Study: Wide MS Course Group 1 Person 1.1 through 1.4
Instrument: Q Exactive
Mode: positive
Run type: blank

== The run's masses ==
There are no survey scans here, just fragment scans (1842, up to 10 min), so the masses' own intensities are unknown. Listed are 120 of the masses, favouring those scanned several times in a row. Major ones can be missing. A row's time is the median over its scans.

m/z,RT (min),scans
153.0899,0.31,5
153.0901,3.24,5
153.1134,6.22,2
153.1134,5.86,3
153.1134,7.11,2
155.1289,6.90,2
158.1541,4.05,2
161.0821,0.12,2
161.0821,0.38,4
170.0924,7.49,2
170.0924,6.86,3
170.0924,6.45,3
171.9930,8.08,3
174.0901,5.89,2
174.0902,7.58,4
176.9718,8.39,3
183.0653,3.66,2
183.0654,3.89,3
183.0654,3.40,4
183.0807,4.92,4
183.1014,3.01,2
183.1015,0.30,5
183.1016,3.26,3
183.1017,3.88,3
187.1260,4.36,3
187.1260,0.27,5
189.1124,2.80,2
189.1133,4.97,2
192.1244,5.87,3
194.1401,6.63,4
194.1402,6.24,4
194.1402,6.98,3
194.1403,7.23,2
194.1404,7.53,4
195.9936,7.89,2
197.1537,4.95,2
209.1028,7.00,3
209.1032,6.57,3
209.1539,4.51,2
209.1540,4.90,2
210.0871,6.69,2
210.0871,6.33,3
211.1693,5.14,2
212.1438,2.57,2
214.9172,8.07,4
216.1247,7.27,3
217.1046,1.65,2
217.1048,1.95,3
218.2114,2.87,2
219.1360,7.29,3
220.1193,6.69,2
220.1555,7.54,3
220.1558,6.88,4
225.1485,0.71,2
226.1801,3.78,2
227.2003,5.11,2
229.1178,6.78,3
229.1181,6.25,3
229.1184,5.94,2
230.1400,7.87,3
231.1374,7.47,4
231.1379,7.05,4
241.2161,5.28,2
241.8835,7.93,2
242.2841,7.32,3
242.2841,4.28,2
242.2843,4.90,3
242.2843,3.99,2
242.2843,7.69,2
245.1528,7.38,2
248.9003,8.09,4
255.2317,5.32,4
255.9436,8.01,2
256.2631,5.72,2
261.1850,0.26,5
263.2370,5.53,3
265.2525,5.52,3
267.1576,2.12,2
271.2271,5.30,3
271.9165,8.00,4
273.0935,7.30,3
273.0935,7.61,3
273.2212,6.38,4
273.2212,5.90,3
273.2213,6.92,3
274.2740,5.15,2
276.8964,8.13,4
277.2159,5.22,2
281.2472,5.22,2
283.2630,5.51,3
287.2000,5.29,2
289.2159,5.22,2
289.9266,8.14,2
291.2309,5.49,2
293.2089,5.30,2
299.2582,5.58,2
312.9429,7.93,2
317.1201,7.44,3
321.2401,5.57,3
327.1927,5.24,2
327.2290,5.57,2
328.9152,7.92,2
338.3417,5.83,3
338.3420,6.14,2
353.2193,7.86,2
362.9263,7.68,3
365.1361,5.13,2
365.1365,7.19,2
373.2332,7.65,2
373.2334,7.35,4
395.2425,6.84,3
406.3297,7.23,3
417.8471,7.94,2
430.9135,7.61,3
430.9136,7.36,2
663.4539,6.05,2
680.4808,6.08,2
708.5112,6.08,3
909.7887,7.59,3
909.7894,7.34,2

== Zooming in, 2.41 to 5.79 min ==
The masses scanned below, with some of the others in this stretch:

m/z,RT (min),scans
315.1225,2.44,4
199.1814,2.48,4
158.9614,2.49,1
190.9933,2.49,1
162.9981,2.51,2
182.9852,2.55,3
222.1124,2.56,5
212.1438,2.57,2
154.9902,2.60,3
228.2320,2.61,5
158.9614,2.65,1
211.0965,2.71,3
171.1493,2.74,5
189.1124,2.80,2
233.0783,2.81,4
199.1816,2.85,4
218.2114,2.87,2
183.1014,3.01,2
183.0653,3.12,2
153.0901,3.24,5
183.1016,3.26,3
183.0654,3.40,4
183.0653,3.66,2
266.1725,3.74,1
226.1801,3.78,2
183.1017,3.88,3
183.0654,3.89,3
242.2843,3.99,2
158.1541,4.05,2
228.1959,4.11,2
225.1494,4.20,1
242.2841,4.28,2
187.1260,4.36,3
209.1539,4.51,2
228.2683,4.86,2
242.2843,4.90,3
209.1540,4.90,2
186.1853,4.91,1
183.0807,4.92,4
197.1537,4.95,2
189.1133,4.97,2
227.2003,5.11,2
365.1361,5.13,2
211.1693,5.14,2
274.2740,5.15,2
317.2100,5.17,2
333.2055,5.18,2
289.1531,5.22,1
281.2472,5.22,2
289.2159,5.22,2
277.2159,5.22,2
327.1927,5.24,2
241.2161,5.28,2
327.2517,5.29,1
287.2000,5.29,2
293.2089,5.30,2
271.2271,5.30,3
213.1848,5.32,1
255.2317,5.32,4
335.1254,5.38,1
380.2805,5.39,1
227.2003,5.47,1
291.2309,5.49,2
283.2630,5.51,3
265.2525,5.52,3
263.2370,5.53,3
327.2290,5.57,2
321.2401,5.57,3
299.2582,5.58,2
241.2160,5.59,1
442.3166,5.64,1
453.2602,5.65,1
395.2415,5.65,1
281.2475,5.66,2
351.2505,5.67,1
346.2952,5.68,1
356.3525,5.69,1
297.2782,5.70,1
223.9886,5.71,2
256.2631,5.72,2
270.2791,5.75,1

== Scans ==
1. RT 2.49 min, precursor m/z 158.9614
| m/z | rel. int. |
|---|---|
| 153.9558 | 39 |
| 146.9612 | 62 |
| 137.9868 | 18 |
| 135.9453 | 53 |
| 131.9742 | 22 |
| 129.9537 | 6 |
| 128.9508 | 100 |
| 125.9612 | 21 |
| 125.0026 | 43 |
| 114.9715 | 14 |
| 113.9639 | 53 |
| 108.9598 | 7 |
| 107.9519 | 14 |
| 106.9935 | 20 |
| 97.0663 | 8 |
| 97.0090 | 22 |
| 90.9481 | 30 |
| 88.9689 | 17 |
Reads as salt cluster ion. (p = 0.80)

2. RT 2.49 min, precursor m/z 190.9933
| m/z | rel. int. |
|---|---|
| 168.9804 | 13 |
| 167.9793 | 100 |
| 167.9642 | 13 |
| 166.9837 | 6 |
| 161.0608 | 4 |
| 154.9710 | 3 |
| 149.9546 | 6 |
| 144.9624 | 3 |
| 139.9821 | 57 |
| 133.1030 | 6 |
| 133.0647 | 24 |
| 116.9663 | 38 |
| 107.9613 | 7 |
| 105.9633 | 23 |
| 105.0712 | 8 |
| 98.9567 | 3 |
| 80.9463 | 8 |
Reads as inorganic or metal-containing ion. (p = 0.80)

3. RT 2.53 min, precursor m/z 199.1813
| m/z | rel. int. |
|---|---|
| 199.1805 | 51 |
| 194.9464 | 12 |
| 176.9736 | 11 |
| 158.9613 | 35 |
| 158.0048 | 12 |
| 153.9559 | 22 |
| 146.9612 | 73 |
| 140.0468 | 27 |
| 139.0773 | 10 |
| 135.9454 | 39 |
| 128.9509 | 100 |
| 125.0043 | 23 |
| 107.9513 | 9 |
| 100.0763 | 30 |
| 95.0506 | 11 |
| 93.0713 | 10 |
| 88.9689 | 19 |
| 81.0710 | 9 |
Tentative composition C11H23N2O+. The call may need more than this one scan. Much of the strong signal is not assigned to this ion.

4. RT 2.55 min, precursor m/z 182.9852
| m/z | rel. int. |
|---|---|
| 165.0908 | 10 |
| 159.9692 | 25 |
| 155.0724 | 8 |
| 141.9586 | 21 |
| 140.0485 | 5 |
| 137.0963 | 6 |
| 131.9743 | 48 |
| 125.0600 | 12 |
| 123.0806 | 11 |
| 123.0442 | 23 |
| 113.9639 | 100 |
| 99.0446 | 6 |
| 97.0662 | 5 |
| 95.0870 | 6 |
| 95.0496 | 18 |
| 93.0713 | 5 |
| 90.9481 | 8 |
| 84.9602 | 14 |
Reads as iron adduct ion (FeC5H7N2O2+). (p = 0.78)

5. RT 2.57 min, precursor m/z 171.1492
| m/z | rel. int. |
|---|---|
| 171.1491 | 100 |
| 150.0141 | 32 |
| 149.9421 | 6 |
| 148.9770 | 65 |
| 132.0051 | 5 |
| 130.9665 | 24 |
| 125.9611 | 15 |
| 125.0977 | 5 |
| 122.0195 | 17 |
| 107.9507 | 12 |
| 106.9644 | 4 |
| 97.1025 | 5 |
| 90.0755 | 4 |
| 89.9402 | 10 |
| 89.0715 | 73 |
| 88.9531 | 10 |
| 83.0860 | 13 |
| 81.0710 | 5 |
Tentative composition C9H19N2O+. The call may need more than this one scan. Much of the strong signal is not assigned to this ion.

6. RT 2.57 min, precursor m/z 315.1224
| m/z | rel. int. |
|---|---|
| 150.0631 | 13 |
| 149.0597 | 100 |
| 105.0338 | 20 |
[M+H]+ of C18H18O5; best candidate, uncertain: Diethylene glycol dibenzoate, O=C(OCCOCCOC(=O)c1ccccc1)c1ccccc1. (p = 0.52).
Annotated peaks: 105.0338 C7H5O+; 149.0597 C9H9O2+
Candidates for C18H18O5 [M+H]+, with the chance of each: Diethylene glycol dibenzoate, O=C(OCCOCCOC(=O)c1ccccc1)c1ccccc1 (0.52); something else (0.48)

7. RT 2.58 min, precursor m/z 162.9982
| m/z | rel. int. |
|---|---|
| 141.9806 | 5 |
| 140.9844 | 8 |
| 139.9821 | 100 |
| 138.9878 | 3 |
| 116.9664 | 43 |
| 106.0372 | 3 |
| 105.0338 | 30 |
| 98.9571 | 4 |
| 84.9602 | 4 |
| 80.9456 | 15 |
Reads as inorganic or metal-containing ion. (p = 0.80)

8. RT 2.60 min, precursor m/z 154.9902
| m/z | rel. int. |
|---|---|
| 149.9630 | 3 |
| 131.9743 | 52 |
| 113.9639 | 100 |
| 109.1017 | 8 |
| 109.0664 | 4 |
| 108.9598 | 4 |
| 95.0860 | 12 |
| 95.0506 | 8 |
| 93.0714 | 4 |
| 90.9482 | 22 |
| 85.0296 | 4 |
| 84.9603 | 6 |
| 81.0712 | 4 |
Reads as iron adduct ion (FeC4H7N2O+). (p = 0.92)

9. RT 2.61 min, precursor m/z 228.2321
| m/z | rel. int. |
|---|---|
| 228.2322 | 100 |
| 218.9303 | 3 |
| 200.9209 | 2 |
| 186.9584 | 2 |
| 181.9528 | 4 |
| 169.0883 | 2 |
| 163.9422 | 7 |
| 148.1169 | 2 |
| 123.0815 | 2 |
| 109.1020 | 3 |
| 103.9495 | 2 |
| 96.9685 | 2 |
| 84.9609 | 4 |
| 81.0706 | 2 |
Tentative composition C14H30NO+. This scan alone may not settle the call.

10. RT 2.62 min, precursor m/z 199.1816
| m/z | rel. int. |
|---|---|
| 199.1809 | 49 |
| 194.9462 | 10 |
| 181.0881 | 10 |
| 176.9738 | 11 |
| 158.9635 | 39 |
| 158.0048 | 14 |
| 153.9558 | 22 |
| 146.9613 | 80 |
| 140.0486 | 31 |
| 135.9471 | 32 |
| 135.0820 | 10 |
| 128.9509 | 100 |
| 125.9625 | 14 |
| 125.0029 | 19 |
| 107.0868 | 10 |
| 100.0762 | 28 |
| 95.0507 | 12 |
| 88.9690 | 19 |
Fragments with one fitting formula: 100.0762 C5H10NO+. No confident formula. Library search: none.

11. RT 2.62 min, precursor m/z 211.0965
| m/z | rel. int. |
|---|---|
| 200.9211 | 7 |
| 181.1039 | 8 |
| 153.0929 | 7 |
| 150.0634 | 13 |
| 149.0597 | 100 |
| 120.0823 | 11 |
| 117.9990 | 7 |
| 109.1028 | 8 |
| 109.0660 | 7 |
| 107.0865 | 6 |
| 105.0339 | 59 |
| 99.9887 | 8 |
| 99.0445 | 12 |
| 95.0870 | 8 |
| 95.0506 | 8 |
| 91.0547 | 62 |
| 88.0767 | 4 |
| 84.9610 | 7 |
Fragments with one fitting formula: 107.0865 C8H11+, 99.0445 C5H7O2+, 91.0547 C7H7+. No confident formula. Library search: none.

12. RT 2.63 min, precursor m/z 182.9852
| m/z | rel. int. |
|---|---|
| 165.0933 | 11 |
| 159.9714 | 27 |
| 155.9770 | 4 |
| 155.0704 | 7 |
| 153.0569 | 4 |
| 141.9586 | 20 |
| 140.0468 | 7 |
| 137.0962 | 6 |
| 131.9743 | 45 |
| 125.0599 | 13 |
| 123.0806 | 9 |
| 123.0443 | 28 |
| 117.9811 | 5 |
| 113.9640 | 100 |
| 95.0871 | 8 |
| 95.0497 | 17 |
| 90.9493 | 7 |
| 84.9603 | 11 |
Reads as iron adduct ion (FeC5H7N2O2+). (p = 0.78)

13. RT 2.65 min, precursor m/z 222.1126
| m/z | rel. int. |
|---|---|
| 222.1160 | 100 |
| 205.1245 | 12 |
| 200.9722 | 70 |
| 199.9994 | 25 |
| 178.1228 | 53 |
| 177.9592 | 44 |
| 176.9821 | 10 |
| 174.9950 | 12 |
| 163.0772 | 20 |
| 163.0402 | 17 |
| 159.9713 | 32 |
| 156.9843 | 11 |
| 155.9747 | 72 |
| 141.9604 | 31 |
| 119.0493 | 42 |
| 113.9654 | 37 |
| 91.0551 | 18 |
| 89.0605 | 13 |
Precursor loses CO2 to 178.1228, C3H9N to 163.0402. Fragments with one fitting formula: 91.0551 C7H7+, 89.0605 C4H9O2+. No confident formula. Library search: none.

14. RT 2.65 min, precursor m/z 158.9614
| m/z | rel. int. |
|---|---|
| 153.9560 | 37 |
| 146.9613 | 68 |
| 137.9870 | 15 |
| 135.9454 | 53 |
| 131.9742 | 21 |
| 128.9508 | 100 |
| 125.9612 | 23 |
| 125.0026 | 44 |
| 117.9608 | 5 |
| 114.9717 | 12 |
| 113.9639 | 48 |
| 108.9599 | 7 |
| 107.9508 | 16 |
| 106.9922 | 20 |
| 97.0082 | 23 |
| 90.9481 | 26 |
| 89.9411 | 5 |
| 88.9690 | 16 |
Reads as salt cluster ion. (p = 0.80)

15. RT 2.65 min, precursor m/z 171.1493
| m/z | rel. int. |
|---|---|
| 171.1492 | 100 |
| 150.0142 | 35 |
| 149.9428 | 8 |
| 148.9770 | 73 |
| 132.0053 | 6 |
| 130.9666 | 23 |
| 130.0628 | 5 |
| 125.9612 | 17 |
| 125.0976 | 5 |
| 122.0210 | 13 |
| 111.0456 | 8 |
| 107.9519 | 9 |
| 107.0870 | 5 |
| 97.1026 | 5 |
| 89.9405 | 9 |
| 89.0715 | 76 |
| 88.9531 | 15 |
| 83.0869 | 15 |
Tentative composition C9H19N2O+.

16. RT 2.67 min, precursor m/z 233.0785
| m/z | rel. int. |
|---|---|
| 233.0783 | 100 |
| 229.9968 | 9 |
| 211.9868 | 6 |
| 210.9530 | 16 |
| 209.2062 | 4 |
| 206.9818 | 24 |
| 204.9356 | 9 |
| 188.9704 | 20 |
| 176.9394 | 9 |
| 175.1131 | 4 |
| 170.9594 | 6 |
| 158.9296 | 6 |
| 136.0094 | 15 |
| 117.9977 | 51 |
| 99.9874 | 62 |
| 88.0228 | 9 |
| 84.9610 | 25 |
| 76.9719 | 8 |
The ion is C11H14NaO4+. Another ion of the same compound would help confirm this. Much of the strong signal is not assigned to this ion.

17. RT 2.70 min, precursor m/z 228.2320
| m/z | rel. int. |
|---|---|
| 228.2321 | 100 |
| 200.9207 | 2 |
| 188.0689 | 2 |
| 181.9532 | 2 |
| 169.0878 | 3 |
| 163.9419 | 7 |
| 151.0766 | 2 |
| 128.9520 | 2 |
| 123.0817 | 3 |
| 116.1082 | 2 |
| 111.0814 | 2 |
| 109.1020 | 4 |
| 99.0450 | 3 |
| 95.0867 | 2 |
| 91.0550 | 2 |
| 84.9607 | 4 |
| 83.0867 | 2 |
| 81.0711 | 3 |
Tentative composition C14H30NO+. This scan alone may not settle the call.

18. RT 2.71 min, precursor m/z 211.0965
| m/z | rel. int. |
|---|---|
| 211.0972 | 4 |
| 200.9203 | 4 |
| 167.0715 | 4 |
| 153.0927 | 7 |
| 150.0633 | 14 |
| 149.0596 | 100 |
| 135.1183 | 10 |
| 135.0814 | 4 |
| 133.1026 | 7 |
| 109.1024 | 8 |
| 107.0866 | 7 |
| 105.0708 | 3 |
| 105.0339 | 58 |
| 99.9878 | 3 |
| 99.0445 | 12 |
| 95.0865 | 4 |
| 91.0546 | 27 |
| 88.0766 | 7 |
Likely 2-(2-Hydroxyethoxy)ethyl benzoate, O=C(OCCOCCO)c1ccccc1 (C11H14O4, [M+H]+). (p = 0.72).
Annotated peaks: 91.0546 C7H7+; 99.0445 C5H7O2+; 105.0339 C7H5O+ benzoyl; 107.0866 C8H11+; 109.1024 C8H13+; 133.1026 C10H13+ (loss of CH2O4); 149.0596 C9H9O2+ (loss of C2H6O2); 153.0927 C9H13O2+ (loss of C2H2O2); 167.0715 C9H11O3+ (loss of C2H4O); 211.0972 precursor
Candidates for C11H14O4 [M+H]+, with the chance of each: 2-(2-Hydroxyethoxy)ethyl benzoate, O=C(OCCOCCO)c1ccccc1 (0.72); 2-[(2-phenyl-1,3-dioxolan-4-yl)oxy]ethanol, OCCOC1COC(c2ccccc2)O1 (0.04); something else (0.24)

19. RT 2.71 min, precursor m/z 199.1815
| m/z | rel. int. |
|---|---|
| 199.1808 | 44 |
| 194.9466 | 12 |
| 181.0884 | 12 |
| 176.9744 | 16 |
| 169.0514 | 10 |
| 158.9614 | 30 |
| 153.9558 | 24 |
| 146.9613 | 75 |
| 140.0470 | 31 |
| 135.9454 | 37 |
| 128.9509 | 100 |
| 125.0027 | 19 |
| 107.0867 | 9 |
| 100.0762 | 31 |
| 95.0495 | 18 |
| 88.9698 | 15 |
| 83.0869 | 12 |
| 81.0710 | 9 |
Fragments with one fitting formula: 100.0762 C5H10NO+. No confident formula. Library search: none.

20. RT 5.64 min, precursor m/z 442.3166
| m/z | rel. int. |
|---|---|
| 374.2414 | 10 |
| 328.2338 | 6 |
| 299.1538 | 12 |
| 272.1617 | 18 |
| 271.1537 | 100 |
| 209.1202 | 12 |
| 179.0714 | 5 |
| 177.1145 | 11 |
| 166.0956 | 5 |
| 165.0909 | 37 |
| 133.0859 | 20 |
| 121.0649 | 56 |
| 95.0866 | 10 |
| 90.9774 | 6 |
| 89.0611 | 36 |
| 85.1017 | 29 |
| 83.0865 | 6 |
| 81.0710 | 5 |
Tentative composition C24H44NO6+. The call may need more than this one scan. (p = 0.52).
Annotated peaks: 81.0710 C6H9+; 83.0865 C6H11+; 85.1017 C6H13+; 95.0866 C7H11+; 121.0649 C8H9O+; 165.0909 C10H13O2+; 179.0714 C10H11O3+; 209.1202 C15H15N+•

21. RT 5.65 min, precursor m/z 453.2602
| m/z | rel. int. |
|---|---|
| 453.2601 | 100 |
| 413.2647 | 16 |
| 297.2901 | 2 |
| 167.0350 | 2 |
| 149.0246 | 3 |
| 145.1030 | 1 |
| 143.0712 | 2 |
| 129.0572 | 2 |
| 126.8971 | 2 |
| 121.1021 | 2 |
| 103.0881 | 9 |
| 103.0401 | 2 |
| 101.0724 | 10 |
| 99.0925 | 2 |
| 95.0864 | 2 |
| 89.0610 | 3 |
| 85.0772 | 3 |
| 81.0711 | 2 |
Fragments with one fitting formula: 143.0712 C7H11O3+, 121.1021 C9H13+, 99.0925 C5H11N2+, 95.0864 C7H11+. No confident formula. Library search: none.

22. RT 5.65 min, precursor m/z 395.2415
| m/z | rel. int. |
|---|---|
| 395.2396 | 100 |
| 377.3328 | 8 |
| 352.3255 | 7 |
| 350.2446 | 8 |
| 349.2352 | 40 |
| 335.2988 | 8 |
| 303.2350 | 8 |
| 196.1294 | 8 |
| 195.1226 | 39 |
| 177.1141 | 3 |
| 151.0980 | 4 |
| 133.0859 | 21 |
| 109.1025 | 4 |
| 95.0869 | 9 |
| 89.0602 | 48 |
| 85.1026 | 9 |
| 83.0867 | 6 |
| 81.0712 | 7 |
Fragments with one fitting formula: 89.0602 C4H9O2+. No confident formula. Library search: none.

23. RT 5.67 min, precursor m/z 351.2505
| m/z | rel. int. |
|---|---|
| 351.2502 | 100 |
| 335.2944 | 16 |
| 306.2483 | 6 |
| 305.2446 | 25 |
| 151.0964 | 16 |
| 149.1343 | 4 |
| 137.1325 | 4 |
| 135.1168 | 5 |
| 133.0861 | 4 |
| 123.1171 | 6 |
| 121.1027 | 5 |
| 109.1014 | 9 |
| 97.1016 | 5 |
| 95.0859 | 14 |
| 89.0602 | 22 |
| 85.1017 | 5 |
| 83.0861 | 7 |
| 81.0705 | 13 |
Ion C19H36NaO4+, likely [M+Na]+ of C19H36O4; structure open. (p = 0.85).
Annotated peaks: 81.0705 C6H9+; 83.0861 C6H11+; 85.1017 C6H13+; 95.0859 C7H11+; 97.1016 C7H13+; 109.1014 C8H13+; 123.1171 C9H15+; 135.1168 C10H15+; 137.1325 C10H17+; 151.0964 C6H15O4+; 351.2502 precursor

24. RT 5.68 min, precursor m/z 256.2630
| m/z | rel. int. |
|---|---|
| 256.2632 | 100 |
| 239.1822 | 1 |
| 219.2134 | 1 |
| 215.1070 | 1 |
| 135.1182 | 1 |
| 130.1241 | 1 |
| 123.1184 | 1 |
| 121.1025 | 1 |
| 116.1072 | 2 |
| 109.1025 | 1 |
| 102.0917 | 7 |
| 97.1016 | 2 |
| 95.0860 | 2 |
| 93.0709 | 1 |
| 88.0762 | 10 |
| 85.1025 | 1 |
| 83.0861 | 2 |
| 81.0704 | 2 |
Likely Palmitamide, CCCCCCCCCCCCCCCC(N)=O or a close isomer (C16H33NO, [M+H]+). (p = 0.75). Class: Fatty Acyls.
Annotated peaks: 81.0704 C6H9+; 83.0861 C6H11+; 85.1025 C6H13+; 88.0762 C4H10NO+; 93.0709 C7H9+; 95.0860 C7H11+; 97.1016 C7H13+; 102.0917 C5H12NO+; 109.1025 C8H13+; 116.1072 C6H14NO+; 121.1025 C9H13+; 130.1241 C7H16NO+; 135.1182 C10H15+; 256.2632 precursor

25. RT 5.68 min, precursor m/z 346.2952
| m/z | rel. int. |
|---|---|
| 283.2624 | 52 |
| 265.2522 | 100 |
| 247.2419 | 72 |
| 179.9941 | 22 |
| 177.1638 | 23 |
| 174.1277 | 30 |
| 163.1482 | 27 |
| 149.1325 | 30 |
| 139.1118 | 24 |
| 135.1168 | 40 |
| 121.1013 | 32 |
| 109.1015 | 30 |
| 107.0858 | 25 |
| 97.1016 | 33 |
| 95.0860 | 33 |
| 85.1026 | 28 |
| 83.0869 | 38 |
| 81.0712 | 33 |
Appears at about the same time as scan 23, and together they fit one molecule, C19H36O4, as [M+Na]+ there and [M+NH4]+ here. The ion is then C19H40NO4+.

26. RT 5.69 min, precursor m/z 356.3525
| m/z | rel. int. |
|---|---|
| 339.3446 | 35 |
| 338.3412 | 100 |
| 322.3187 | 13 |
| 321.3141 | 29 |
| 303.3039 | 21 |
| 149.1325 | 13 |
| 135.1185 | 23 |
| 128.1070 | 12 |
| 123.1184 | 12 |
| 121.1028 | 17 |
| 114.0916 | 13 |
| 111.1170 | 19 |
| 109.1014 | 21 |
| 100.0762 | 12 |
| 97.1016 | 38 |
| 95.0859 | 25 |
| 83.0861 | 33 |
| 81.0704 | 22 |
Ion C22H46NO2+, likely [M+H]+ of C22H45NO2; structure open.

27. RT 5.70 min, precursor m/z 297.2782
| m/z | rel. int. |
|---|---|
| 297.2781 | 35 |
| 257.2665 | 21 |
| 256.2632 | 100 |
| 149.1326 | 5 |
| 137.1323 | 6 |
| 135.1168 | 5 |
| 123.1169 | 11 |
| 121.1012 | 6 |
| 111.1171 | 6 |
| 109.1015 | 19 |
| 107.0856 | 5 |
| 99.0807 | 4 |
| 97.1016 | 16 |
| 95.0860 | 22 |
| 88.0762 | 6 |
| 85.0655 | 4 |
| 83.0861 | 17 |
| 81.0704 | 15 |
Ion C19H37O2+, likely [M+H]+ of C19H36O2; structure open.

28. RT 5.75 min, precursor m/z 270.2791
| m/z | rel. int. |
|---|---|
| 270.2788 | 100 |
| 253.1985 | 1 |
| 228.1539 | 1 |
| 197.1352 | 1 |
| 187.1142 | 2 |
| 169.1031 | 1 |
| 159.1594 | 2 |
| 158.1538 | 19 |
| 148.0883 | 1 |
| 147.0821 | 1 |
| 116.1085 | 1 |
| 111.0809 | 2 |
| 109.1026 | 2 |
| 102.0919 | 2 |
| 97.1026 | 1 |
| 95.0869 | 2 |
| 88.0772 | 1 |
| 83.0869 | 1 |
Ion C17H36NO+, likely [M+H]+ of C17H35NO; structure open. (p = 0.88).
Annotated peaks: 95.0869 C7H11+; 97.1026 C7H13+; 102.0919 C5H12NO+; 109.1026 C8H13+; 111.0809 C7H11O+; 158.1538 C9H20NO+; 270.2788 precursor
Candidates for C17H35NO [M+H]+, with the chance of each: N-octylnonanamide, CCCCCCCCNC(=O)CCCCCCCC (0.27); 7-methyl-N-octyloctanamide, CCCCCCCCNC(=O)CCCCCC(C)C (0.04); something else (0.69)

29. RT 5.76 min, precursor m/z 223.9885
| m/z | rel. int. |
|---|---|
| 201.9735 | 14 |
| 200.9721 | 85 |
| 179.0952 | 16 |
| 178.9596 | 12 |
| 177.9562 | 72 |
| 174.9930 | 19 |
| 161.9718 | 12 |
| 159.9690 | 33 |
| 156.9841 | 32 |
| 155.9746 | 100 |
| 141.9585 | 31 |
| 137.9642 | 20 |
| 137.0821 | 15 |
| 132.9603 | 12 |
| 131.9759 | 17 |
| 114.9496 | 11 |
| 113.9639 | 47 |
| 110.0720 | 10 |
Reads as inorganic or metal-containing ion. (p = 0.80)

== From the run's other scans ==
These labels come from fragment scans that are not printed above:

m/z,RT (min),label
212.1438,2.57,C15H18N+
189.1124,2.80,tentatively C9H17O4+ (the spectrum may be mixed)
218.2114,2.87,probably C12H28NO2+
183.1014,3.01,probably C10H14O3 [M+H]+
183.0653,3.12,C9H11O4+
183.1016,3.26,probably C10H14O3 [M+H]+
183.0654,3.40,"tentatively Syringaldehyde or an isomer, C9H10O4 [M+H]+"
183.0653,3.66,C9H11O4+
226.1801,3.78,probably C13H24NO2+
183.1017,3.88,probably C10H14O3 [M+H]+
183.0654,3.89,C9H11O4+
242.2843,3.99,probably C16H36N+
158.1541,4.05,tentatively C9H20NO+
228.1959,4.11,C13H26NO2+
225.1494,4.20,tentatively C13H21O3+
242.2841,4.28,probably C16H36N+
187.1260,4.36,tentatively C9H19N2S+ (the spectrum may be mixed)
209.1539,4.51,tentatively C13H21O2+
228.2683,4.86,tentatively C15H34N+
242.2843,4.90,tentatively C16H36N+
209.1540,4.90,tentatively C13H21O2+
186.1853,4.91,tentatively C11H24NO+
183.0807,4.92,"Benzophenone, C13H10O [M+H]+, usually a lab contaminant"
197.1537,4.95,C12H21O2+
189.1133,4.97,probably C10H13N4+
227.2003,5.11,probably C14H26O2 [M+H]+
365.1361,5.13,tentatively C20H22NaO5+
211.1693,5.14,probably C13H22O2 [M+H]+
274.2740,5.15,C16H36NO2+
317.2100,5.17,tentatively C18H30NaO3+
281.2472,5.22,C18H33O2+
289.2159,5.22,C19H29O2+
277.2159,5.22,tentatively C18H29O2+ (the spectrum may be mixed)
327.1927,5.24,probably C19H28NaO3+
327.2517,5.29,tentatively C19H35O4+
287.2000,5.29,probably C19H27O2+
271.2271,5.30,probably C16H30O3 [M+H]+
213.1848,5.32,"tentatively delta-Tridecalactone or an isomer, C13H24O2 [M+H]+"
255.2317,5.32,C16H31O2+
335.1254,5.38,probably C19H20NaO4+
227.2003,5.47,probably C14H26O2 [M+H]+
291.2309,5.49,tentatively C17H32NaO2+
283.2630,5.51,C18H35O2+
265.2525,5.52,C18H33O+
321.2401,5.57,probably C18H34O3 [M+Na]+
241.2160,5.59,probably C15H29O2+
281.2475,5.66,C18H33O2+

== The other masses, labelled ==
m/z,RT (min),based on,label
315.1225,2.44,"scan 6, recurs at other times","tentatively Diethylene glycol dibenzoate, C18H18O5 [M+H]+, usually a lab contaminant (perhaps background, or a peak's tail)"
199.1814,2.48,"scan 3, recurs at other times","tentatively C11H23N2O+ (the spectrum may be mixed) (perhaps background, or a peak's tail)"
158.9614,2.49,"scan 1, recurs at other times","probably a salt cluster ion (perhaps background, or a peak's tail)"
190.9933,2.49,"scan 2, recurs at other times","probably an inorganic or metal-containing ion (perhaps background, or a peak's tail)"
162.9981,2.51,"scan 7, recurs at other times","probably an inorganic or metal-containing ion (perhaps background, or a peak's tail)"
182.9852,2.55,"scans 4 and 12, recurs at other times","probably an iron adduct ion (perhaps background, or a peak's tail)"
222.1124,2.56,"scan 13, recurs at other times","not assigned (perhaps background, or a peak's tail)"
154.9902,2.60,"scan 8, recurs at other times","probably an iron adduct ion (perhaps background, or a peak's tail)"
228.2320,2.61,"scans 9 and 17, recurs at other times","tentatively C14H30NO+ (perhaps background, or a peak's tail)"
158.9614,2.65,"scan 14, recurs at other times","probably a salt cluster ion (perhaps background, or a peak's tail)"
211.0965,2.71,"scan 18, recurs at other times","likely 2-(2-Hydroxyethoxy)ethyl benzoate, C11H14O4 [M+H]+, usually a lab contaminant (perhaps background, or a peak's tail)"
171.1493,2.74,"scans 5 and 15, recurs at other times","tentatively C9H19N2O+ (the spectrum may be mixed) (perhaps background, or a peak's tail)"
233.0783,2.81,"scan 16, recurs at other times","probably C11H14NaO4+ (the spectrum may be mixed) (perhaps background, or a peak's tail)"
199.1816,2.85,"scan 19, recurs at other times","not assigned (perhaps background, or a peak's tail)"
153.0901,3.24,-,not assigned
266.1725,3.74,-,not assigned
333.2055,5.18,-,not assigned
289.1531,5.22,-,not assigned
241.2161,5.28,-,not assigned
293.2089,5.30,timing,probably [M+Na]+ of the molecule that gives 271.2271 (C16H30O3)
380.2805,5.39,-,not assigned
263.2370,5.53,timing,probably [M+H-2H2O]+ of the molecule that gives 321.2401 (C18H34O3)
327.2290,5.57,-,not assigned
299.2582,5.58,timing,probably [M+H]+ of the molecule that gives 321.2401 (C18H34O3)
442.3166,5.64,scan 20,"tentatively C24H44NO6+, in a PEG-type series, so probably a contaminant"
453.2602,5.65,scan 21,not assigned
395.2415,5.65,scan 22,not assigned
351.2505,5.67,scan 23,probably C19H36O4 [M+Na]+
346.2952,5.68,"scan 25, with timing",probably [M+NH4]+ of the molecule that gives 351.2505 (C19H36O4)
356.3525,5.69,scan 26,probably C22H45NO2 [M+H]+
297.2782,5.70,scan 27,probably C19H36O2 [M+H]+
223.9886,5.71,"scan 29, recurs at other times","probably an inorganic or metal-containing ion (perhaps background, or a peak's tail)"
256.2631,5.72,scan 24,"likely Palmitamide or an isomer, C16H33NO [M+H]+, usually a lab contaminant"
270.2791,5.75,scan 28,probably C17H35NO [M+H]+

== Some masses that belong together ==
- At 5.30 min, 2 masses probably come from one molecule, C16H30O3: 271.2271 [M+H]+ and 293.2089 [M+Na]+.
- At 5.57 min, 3 masses probably come from one molecule, C18H34O3: 321.2401 [M+Na]+, 299.2582 [M+H]+ and 263.2370 [M+H-2H2O]+.
- At 5.67 min, 2 masses probably come from one molecule, C19H36O4: 351.2505 [M+Na]+ and 346.2952 [M+NH4]+.